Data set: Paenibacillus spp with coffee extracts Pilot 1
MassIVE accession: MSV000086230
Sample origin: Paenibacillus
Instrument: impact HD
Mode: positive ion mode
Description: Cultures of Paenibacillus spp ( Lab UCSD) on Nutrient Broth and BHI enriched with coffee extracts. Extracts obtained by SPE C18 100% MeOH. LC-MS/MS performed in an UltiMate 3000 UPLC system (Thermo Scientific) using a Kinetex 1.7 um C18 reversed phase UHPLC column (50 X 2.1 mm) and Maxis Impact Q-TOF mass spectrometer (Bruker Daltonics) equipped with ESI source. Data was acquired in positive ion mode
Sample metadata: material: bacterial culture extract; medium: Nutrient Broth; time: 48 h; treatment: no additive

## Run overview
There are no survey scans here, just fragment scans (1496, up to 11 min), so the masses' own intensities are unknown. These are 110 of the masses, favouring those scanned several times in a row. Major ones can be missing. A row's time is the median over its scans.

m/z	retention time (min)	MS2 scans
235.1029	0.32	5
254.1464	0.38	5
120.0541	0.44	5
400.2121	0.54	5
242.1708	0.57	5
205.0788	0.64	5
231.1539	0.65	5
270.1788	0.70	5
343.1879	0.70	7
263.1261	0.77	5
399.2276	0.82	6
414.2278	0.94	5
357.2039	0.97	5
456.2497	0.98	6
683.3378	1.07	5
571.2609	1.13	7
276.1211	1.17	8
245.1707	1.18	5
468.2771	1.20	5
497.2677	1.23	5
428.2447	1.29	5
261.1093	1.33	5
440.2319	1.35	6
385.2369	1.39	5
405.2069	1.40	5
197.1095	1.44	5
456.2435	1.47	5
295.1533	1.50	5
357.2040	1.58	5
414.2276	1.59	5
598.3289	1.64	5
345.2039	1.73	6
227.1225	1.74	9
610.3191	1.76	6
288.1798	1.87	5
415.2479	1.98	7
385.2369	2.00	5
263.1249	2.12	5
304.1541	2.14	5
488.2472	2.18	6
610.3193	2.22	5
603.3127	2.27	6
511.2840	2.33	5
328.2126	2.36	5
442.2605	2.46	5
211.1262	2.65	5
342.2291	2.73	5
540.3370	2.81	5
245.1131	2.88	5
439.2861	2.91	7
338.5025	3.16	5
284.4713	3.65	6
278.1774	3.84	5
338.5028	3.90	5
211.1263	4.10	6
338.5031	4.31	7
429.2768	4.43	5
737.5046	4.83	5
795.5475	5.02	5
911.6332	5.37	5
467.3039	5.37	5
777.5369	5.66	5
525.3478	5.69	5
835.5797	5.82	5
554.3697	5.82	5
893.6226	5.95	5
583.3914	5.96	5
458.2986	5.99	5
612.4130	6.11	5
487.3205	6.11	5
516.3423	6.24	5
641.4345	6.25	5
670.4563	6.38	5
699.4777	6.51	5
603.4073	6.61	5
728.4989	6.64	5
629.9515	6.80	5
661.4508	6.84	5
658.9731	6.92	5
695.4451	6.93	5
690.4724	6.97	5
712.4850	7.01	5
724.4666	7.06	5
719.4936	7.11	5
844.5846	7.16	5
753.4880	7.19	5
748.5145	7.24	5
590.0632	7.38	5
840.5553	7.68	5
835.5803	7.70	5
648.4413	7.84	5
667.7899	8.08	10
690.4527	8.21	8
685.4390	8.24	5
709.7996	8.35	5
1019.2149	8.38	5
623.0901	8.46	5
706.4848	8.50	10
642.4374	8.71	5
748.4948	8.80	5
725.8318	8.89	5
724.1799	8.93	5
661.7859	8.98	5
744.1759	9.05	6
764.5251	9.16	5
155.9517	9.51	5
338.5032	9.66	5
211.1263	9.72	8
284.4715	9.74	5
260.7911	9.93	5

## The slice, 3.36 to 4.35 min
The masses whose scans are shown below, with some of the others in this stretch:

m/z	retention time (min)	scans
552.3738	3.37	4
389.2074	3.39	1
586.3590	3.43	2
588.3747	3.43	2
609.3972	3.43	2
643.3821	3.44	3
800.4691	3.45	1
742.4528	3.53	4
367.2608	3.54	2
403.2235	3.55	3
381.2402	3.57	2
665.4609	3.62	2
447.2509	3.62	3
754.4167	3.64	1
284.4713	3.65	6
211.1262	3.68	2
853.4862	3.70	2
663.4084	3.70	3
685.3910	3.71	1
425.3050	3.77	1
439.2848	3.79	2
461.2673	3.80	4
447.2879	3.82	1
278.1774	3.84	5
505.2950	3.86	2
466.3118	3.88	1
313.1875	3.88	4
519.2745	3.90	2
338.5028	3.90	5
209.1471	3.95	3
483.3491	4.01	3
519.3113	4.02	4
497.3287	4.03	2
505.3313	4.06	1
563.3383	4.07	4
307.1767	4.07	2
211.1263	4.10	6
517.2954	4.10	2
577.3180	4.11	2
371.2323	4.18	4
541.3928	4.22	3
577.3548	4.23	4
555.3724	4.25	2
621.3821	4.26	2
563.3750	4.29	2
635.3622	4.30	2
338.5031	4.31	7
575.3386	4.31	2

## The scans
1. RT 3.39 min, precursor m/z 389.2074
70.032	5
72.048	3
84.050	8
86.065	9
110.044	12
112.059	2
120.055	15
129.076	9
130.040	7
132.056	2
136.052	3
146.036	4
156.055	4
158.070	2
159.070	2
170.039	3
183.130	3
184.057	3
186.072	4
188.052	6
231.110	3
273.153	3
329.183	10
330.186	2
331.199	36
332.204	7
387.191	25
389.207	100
Low-mass fragments fit 156.055 C9H6N3+, 130.040 C7H4N3+.

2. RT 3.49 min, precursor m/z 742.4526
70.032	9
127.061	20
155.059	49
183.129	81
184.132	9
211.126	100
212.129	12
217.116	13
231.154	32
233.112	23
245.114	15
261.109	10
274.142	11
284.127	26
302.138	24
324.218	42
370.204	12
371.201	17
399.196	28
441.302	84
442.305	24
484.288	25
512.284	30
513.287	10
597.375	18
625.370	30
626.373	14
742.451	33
Best ion formula, uncertain: C38H60N7O8+. This spectrum alone may not be enough to confirm it. (p = 0.52).
Annotated peaks:
742.451 C38H60N7O8+ precursor
597.375 C32H49N6O5+
512.284 C22H38N7O7+
399.196 C27H27O3+
371.201 C26H27O2+
302.138 C17H20NO4+
284.127 C17H18NO3+
274.142 C12H16N7O+
233.112 C9H17N2O5+
127.061 C4H7N4O+
Ranked candidates for C38H59N7O8 [M+H]+:
CCC(C)C(NC(=O)C(NC(=O)C1CCCN1C(=O)C(Cc1ccccc1)NC(=O)C1CCCN1C(=O)CN)C(C)CC)C(=O)NC(C(=O)O)C(C)C (11%)
CCC(C)C(NC(=O)C1CCCN1C(=O)C(Cc1ccccc1)NC(=O)C1CCCN1C(=O)CN)C(=O)NC(CC(C)C)C(=O)NC(C(=O)O)C(C)C (6%)
not listed (83%)

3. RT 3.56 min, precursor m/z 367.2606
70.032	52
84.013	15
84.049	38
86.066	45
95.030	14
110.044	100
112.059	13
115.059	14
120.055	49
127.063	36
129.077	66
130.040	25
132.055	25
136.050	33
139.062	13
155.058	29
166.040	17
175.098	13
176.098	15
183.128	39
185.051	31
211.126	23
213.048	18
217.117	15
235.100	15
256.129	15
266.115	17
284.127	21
Low-mass fragments fit 132.055 C7H6N3+, 120.055 C6H6N3+.

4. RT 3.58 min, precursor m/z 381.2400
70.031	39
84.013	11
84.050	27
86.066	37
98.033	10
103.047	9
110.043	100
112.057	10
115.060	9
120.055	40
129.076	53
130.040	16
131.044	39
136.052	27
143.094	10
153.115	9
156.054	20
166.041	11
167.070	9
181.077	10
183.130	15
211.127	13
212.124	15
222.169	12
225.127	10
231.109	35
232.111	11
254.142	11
Candidate ion formulas, none certain: C19H30N6NaO+, score 0.13. Low-mass fragments fit 130.040 C7H4N3+.

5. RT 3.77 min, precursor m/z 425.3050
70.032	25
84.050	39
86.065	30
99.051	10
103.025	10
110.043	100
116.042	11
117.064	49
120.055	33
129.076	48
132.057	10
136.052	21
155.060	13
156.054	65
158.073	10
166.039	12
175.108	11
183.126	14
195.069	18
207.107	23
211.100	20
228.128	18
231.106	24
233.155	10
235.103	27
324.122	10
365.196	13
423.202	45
Low-mass fragments fit 120.055 C6H6N3+.

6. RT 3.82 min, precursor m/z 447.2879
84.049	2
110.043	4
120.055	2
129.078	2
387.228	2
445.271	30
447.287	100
Best ion formula, uncertain: C26H35N6O+.

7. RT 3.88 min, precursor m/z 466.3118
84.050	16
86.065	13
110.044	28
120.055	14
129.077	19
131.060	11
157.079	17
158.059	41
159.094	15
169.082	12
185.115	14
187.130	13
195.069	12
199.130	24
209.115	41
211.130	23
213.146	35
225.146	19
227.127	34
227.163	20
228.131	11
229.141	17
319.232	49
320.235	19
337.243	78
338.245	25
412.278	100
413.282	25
Precursor loses 3 H2O to 412.278. Low-mass fragments fit 131.060 C8H7N2+, 120.055 C6H6N3+.

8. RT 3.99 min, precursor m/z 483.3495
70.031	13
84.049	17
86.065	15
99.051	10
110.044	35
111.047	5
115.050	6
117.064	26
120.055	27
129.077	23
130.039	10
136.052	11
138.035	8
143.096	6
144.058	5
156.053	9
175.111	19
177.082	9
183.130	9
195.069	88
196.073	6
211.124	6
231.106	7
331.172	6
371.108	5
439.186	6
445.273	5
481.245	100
Best ion formula, uncertain: C31H47O4+. A better scan would help confirm this. Much of the strong signal is not assigned to this ion.

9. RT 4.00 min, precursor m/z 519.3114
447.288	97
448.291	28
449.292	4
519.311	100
Ion C31H44NaO5+, likely [M+Na]+ of C31H44O5; structure open. A better scan would help confirm this. (p = 0.72)

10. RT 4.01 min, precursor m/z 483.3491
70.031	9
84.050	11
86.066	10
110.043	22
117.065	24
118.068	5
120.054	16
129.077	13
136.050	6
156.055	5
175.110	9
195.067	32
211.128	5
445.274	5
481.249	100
Best ion formula, uncertain: C31H47O4+. A better scan would help confirm this. Much of the strong signal is not assigned to this ion.

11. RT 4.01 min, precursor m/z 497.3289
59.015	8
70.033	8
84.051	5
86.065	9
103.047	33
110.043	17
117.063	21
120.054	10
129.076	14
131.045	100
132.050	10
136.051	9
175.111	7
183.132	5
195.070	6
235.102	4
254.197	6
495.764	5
Appears at about the same time as scan 9, and the two masses fit one molecule, C31H44O5, as [M+Na]+ there and [M+H]+ here. That would make the ion C31H45O5+.

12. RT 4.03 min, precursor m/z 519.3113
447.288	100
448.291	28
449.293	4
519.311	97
Ion C31H44NaO5+, likely [M+Na]+ of C31H44O5; structure open. (p = 0.74) Likely class: Prenol lipids. A better scan would help confirm this.

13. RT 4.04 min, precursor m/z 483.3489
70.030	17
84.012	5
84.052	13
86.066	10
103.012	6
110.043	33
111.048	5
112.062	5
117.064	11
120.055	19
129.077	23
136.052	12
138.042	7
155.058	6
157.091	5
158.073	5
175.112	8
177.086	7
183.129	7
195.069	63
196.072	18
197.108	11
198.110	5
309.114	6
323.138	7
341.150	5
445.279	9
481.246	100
Best ion formula, uncertain: C31H47O4+. A better scan would help confirm this. Much of the strong signal is not assigned to this ion.

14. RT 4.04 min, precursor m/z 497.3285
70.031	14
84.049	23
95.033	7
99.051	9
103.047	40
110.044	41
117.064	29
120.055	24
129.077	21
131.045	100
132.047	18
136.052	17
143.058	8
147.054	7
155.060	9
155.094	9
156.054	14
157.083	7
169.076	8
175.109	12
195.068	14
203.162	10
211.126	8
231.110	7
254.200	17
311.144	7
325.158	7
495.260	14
Appears at about the same time as scan 9, and the two masses fit one molecule, C31H44O5, as [M+Na]+ there and [M+H]+ here. That would make the ion C31H45O5+.

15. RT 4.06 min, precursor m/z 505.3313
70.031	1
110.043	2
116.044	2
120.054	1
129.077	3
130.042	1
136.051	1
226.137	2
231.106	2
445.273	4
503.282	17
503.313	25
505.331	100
Best ion formula, uncertain: C31H46NaO4+. This ion alone may not settle the call.

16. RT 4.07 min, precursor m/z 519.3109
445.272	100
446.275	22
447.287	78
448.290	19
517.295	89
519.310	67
Ion C31H44NaO5+, likely [M+Na]+ of C31H44O5; structure open. (p = 0.80). Likely class: Prenol lipids.
Annotated peaks:
519.310 C31H44NaO5+ precursor
447.287 C28H40NaO3+ (loss of C3H4O2)

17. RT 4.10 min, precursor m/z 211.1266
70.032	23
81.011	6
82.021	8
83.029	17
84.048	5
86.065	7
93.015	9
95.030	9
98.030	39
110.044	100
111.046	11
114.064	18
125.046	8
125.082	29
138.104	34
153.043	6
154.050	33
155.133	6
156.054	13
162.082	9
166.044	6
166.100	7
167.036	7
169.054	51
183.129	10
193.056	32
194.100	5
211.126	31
No annotation.

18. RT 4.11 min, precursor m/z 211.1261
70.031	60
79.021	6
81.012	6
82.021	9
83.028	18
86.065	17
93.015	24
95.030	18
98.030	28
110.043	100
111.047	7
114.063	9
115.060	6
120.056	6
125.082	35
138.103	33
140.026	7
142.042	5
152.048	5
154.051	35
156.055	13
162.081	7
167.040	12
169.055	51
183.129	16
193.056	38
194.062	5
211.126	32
Unknown.

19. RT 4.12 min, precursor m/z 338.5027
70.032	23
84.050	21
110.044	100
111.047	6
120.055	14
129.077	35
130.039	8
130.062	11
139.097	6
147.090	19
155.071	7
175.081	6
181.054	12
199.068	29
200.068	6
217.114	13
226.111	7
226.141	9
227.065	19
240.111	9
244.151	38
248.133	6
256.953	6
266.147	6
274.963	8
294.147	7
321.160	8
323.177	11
Low-mass fragments fit 120.055 C6H6N3+.

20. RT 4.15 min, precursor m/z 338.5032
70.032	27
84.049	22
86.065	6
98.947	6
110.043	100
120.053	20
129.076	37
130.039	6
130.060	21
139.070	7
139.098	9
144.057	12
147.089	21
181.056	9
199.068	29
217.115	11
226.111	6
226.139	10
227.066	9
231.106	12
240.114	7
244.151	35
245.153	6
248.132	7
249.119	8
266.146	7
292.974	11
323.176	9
Low-mass fragments fit 130.039 C7H4N3+.

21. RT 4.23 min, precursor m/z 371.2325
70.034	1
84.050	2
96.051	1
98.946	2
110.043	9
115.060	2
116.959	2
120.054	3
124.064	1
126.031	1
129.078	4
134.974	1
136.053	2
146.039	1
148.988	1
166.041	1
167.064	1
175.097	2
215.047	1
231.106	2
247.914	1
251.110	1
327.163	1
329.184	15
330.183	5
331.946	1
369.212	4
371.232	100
Precursor loses C3H6 to 329.184.

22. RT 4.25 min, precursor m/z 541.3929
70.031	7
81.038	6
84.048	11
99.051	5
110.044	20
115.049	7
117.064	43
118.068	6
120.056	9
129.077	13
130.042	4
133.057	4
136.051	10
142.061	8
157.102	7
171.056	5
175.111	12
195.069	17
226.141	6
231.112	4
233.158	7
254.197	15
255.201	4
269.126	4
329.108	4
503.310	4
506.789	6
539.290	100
Low-mass fragments fit 157.102 C12H13+, 142.061 C5H8N3O2+.

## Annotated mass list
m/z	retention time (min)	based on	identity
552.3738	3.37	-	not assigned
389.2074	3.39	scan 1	not assigned
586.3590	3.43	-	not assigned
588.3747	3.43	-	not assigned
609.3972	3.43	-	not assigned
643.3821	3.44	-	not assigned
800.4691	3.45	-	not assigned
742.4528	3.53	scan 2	tentatively C38H60N7O8+
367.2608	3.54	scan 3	not assigned
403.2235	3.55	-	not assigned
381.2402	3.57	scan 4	not assigned
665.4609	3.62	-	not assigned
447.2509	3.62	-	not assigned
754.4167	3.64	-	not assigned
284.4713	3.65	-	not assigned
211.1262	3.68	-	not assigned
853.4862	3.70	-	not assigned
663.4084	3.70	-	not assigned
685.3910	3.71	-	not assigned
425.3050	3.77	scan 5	not assigned
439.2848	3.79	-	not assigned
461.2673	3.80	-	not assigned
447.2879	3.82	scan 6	tentatively C26H35N6O+
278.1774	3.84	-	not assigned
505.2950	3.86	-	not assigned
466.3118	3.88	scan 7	not assigned
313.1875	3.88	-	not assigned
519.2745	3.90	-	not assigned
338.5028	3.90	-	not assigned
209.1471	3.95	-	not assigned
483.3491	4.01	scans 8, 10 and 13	tentatively C31H47O4+ (the spectrum may be mixed)
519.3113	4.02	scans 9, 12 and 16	probably C31H44O5 [M+Na]+
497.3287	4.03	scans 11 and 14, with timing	probably [M+H]+ of the molecule that gives 519.3113 (C31H44O5)
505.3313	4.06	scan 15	tentatively C31H46NaO4+
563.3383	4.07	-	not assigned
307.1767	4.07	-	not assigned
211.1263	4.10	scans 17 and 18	not assigned
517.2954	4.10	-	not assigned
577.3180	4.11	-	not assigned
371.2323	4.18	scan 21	not assigned
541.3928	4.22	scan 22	not assigned
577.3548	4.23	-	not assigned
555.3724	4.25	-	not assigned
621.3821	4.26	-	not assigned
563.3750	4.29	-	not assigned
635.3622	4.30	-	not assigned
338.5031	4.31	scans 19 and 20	not assigned
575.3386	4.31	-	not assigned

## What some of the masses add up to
- At 4.02 min, 2 masses probably come from one molecule, C31H44O5: 519.3113 [M+Na]+ and 497.3287 [M+H]+.